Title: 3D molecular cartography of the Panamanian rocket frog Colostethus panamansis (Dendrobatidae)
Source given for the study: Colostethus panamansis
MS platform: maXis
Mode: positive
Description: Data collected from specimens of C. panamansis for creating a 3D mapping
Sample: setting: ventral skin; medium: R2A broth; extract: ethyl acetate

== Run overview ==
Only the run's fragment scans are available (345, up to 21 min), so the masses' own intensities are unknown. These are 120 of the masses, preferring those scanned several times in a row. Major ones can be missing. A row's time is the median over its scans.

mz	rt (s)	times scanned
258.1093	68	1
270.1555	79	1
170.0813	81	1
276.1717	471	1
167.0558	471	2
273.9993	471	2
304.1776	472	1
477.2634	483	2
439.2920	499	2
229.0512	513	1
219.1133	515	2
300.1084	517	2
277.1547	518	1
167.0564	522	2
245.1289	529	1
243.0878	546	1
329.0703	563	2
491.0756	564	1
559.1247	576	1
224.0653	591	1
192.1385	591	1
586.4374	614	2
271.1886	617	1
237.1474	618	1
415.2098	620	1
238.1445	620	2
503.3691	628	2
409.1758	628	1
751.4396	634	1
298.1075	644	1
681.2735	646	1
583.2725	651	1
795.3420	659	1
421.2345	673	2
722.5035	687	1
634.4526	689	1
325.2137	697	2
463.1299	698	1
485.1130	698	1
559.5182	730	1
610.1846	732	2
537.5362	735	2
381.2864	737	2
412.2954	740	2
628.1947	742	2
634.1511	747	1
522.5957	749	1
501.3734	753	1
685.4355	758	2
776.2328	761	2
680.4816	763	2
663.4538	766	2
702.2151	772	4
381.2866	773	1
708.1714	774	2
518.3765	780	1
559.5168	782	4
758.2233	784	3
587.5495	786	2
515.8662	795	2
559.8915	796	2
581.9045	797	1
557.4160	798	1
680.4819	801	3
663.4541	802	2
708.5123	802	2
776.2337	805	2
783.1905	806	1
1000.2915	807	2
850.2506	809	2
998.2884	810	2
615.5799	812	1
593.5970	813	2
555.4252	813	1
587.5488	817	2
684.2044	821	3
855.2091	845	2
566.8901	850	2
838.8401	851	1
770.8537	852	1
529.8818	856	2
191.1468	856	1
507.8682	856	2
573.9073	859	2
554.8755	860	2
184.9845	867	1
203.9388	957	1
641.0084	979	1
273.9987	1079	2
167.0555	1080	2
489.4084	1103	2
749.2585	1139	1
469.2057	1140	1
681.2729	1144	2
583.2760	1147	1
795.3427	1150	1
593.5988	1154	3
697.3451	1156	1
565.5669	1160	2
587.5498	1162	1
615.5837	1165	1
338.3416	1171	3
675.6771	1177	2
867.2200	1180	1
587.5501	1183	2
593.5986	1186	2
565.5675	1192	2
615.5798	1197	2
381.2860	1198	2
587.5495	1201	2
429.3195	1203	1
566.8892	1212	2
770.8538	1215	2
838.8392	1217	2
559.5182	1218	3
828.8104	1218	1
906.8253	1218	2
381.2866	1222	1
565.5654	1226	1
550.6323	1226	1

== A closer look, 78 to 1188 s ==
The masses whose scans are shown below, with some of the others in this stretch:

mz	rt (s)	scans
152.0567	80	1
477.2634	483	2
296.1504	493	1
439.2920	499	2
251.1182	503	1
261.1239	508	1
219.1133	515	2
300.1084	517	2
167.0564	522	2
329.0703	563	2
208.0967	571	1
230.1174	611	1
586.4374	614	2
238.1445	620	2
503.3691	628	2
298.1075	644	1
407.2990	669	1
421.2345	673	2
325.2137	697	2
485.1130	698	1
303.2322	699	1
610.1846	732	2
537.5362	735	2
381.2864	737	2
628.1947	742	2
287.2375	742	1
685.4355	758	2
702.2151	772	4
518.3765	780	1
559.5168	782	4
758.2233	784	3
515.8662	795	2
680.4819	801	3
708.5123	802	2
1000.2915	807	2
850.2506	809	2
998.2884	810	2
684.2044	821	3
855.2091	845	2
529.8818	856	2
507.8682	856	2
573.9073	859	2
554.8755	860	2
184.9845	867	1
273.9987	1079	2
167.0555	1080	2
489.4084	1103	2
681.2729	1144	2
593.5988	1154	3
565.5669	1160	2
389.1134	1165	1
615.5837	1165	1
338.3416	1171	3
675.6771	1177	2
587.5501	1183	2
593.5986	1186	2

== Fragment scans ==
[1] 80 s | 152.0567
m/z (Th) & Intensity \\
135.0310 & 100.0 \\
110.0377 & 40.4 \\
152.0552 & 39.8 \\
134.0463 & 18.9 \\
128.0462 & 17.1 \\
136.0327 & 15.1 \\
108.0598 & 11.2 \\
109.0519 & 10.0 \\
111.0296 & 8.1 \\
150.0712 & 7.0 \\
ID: guanine, C5H5N5O, [M+H]+, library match (level 2). SMILES Nc1nc(=O)c2[nH]cnc2[nH]1. (Imidazopyrimidines).
Fragment ions: 109.0519: C4H5N4+; 134.0463: C5H4N5+; 135.0310: C5H3N4O+; 152.0552: C5H6N5O+ (precursor)

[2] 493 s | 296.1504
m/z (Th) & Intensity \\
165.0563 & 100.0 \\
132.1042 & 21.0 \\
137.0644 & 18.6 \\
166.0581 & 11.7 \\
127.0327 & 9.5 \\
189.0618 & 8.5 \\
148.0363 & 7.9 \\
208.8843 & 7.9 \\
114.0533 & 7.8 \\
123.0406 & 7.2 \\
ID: Composition C15H22NO5+; not identified further. This scan alone may not settle the call. Estimated probability 0.90.
Fragment ions: 114.0533: C5H8NO2+; 165.0563: C9H9O3+

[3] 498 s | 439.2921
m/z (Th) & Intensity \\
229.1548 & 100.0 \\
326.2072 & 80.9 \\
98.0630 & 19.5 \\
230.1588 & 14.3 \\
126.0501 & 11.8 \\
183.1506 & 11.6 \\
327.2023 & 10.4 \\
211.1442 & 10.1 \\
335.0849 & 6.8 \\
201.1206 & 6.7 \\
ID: Ion C22H39N4O5+, likely [M+H]+ of C22H38N4O5; structure open. Estimated probability 0.91.
Fragment ions: 183.1506: C10H19N2O+; 211.1442: C11H19N2O2+; 229.1548: C11H21N2O3+; 326.2072: C16H28N3O4+; 327.2023: C15H27N4O4+
Ranked candidates for C22H38N4O5 [M+H]+: CC(C)CC(N)C(=O)N1CCCC1C(=O)N1CCCC1C(=O)NC(CC(C)C)C(=O)O, p=0.13; CCC(C)C(N)C(=O)N1CCCC1C(=O)N1CCCC1C(=O)NC(CC(C)C)C(=O)O (in silico), p=0.06; CCC(C)C(N)C(=O)N1CCCC1C(=O)N1CCCC1C(=O)NC(C(=O)O)C(C)CC (in silico), p=0.05; CCC(C)C(NC(=O)C1CCCN1C(=O)C1CCCN1C(=O)C(N)CC(C)C)C(=O)O (in silico), p=0.04; none of these, p=0.72

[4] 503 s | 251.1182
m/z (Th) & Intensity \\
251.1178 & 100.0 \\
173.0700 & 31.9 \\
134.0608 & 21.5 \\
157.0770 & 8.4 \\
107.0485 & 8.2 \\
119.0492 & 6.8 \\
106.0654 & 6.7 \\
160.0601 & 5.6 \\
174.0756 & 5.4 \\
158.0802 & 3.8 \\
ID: Ion C16H15N2O+, likely [M+H]+ of C16H14N2O; structure open. Estimated probability 0.79.
Fragment ions: 106.0654: C7H8N+; 107.0485: C7H7O+; 119.0492: C8H7O+; 134.0608: C8H8NO+; 157.0770: C10H9N2+; 173.0700: C10H9N2O+; 251.1178: C16H15N2O+ (precursor)

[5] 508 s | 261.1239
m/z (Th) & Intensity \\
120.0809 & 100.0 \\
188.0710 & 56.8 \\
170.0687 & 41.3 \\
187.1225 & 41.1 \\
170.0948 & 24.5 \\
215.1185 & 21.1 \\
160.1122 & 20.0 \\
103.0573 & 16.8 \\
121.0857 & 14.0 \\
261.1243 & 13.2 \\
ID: Composition C14H17N2O3+; not identified further. Estimated probability 1.00.
Fragment ions: 120.0809: C8H10N+; 160.1122: C11H14N+; 170.0948: C12H12N+; 187.1225: C12H15N2+; 188.0710: C11H10NO2+; 215.1185: C13H15N2O+; 261.1243: C14H17N2O3+ (precursor)

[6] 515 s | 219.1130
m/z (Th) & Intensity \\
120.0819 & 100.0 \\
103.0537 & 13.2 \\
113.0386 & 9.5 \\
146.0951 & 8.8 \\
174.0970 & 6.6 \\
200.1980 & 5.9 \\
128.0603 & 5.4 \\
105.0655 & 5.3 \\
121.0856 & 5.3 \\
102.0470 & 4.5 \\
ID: Ion C12H15N2O2+, likely [M+H]+ of C12H14N2O2; structure open. Estimated probability 0.94. Likely class: Carboxylic acids and derivatives.
Fragment ions: 103.0537: C8H7+; 105.0655: C3H9N2O2+; 113.0386: C9H5+; 120.0819: C8H10N+; 146.0951: C10H12N+
Ranked candidates for C12H14N2O2 [M+H]+: Cyclo(L-Phe-Ala), CC1NC(=O)C(Cc2ccccc2)NC1=O, p=0.45; none of these, p=0.55

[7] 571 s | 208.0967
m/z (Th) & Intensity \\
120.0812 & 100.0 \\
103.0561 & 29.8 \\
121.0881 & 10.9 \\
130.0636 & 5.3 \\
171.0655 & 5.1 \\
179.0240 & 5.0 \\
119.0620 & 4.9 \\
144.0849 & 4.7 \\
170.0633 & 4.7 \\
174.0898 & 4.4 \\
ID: [M+H]+ of C11H13NO3, probably N-acetylphenylalanine, CC(=O)NC(Cc1ccccc1)C(=O)O. Estimated probability 0.87.
Fragment ions: 103.0561: C8H7+; 120.0812: C8H10N+ phenylalanine immonium; 130.0636: C9H8N+
Ranked candidates for C11H13NO3 [M+H]+: N-acetylphenylalanine, CC(=O)NC(Cc1ccccc1)C(=O)O, p=0.87; none of these, p=0.13

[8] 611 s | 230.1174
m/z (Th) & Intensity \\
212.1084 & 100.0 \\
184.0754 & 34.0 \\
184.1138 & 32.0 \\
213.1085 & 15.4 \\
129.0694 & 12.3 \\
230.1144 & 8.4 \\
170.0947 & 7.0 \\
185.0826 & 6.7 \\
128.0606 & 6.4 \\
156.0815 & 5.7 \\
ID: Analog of 2-hydroxy-1-phenyl-5,6,7,8-tetrahydropyrrolizin-3-one (O=C1C(=O)N2CCCC2C1c1ccccc1); mass difference +14.0157, +CH2. (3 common, 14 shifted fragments) Ion C14H16NO2+, neutral C14H15NO2. Likely change: one more CH2 (methylated form or homolog). The scaffold is a hypothesis.
Fragment ions: 129.0694: C10H9+; 156.0815: C11H10N+; 170.0947: C12H12N+; 184.0754: C12H10NO+; 184.1138: C13H14N+; 212.1084: C14H14NO+

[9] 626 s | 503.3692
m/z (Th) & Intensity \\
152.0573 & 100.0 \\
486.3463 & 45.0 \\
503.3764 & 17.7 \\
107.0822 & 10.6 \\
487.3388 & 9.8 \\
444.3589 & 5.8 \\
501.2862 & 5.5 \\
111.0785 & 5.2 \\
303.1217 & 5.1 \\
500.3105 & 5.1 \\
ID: Mass differences fit NH3 to 486.3463.

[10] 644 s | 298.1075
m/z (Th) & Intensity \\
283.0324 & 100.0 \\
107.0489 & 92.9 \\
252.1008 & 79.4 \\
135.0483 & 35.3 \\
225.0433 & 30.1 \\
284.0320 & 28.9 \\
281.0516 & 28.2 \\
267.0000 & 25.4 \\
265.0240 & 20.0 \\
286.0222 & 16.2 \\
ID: Tentative composition C17H16NO4+. Much of the strong signal is not assigned to this ion.

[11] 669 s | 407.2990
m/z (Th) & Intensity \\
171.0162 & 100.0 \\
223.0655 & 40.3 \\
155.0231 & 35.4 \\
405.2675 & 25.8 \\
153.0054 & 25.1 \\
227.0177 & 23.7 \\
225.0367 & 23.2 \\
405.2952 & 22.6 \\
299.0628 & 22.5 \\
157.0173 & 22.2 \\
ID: Likely siloxane background ion. This scan alone may not settle the call. Estimated probability 0.93.

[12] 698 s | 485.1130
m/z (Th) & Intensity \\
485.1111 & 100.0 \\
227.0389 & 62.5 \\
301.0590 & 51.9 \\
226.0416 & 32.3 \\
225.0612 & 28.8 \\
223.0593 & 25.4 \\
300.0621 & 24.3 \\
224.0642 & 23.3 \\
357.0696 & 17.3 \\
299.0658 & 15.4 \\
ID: Composition C23H21F3N2NaO3S+; not identified further. Another ion of the same compound would help confirm this. Estimated probability 0.90.

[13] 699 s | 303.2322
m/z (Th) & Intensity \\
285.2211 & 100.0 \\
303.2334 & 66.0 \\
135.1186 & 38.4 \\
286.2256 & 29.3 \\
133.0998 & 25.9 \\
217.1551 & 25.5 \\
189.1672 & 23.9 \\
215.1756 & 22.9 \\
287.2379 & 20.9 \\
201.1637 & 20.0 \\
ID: Composition C20H31O2+; not identified further. Estimated probability 0.99.
Fragment ions: 133.0998: C10H13+; 135.1186: C10H15+; 201.1637: C15H21+; 285.2211: C20H29O+; 303.2334: C20H31O2+ (precursor)

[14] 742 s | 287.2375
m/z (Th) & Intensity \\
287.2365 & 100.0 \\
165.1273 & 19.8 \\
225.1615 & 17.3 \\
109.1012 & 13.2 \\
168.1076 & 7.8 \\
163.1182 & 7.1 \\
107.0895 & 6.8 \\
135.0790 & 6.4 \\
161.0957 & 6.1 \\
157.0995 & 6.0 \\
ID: Composition C20H31O+; not identified further. Estimated probability 0.97.
Fragment ions: 109.1012: C8H13+; 135.0790: C9H11O+; 157.0995: C12H13+; 161.0957: C11H13O+; 165.1273: C11H17O+; 225.1615: C17H21+; 287.2365: C20H31O+ (precursor)
Ranked candidates for C20H30O [M+H]+: CC(C=CC=C(C)CCC1=C(C)CCCC1(C)C)=CC=O, p=0.08; CC1=CCCC(C=O)=CC2C(CCC(C)=CCC1)C2(C)C, p=0.04; none of these, p=0.88

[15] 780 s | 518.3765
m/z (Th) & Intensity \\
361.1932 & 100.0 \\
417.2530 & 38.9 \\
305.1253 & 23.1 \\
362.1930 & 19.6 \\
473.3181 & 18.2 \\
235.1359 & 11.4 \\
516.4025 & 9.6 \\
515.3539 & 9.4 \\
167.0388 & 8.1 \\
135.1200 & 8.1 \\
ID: Mass differences fit C2H7N to 473.3181.

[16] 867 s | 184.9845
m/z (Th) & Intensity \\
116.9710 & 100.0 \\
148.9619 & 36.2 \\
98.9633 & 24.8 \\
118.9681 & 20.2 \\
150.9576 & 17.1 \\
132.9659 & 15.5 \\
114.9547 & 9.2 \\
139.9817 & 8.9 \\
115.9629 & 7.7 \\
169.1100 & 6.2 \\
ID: Likely inorganic or metal-containing ion. Estimated probability 0.80.

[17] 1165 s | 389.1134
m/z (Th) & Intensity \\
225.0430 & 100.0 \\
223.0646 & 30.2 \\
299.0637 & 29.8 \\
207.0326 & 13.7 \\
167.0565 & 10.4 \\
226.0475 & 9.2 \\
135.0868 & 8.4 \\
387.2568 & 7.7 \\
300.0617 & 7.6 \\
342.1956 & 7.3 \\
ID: Likely siloxane background ion. Estimated probability 0.66.

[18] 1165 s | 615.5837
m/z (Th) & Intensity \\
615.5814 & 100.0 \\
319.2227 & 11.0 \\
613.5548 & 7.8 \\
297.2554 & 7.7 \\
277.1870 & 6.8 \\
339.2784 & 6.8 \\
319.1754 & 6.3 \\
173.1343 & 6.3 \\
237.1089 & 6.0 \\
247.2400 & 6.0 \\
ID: Composition C38H76N2NaO2+; not identified further. Another ion of the same compound would help confirm this.

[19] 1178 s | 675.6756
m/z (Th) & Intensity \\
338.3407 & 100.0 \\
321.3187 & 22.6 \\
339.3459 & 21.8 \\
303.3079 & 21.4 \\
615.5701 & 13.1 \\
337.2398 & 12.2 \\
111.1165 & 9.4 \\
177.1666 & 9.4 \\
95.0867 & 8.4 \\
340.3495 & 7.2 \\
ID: Composition C44H87N2O2+; not identified further. Estimated probability 0.99.
Fragment ions: 95.0867: C7H11+; 111.1165: C8H15+; 303.3079: C22H39+; 321.3187: C22H41O+; 338.3407: C22H44NO+

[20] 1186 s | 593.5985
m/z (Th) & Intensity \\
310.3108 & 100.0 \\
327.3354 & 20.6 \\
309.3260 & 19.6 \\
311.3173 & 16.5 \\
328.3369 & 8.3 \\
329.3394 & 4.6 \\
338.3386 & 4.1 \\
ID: Ion C38H77N2O2+, likely [M+H]+ of C38H76N2O2; structure open. Estimated probability 0.95. Likely class: Fatty Acyls.
Fragment ions: 309.3260: C20H41N2+; 310.3108: C20H40NO+; 327.3354: C20H43N2O+; 338.3386: C22H44NO+
Ranked candidates for C38H76N2O2 [M+H]+: CCCCCCCCCCCCCCCCCC(=O)NCCNC(=O)CCCCCCCCCCCCCCCCC, p=0.60; none of these, p=0.40

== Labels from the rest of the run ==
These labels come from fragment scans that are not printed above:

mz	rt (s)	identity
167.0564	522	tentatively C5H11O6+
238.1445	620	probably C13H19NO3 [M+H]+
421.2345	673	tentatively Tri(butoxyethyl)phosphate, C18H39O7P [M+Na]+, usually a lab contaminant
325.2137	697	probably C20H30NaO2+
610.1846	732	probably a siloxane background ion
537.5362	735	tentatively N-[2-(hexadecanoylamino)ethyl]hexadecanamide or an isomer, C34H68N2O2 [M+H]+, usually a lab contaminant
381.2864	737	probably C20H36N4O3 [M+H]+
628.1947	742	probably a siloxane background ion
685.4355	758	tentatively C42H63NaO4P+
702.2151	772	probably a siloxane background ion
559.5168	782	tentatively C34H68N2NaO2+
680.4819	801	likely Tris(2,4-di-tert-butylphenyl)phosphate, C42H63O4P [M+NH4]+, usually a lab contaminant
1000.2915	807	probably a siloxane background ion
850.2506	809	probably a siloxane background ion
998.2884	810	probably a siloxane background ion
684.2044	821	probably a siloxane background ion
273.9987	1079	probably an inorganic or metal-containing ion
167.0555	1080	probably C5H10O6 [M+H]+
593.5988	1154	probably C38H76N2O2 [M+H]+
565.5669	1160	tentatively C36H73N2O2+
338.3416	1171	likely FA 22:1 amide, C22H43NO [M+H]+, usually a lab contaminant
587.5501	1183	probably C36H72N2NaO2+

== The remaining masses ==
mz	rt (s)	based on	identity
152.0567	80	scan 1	putatively guanine, C5H5N5O [M+H]+
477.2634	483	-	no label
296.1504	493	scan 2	probably C15H22NO5+
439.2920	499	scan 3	probably C22H38N4O5 [M+H]+
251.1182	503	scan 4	probably C16H14N2O [M+H]+
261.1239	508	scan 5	C14H17N2O3+
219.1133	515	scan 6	probably C12H14N2O2 [M+H]+
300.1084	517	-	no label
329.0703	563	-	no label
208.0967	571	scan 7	likely N-acetylphenylalanine, C11H13NO3 [M+H]+
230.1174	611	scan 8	C14H16NO2+
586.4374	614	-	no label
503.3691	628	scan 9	no label
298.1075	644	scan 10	tentatively C17H16NO4+ (the spectrum may be mixed)
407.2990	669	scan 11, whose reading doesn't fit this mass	no label
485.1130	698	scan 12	probably C23H21F3N2NaO3S+
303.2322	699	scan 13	C20H31O2+
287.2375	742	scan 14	C20H31O+
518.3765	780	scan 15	no label
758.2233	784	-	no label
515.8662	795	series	likely an ethoxylated polymer, in a series 44.026 Da apart in neutral mass
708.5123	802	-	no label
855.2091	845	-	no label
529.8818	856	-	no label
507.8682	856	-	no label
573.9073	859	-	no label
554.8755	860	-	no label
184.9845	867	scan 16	probably an inorganic or metal-containing ion
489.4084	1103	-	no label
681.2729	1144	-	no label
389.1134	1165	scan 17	probably a siloxane background ion
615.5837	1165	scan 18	probably C38H76N2NaO2+
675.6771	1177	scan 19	C44H87N2O2+
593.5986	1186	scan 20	probably C38H76N2O2 [M+H]+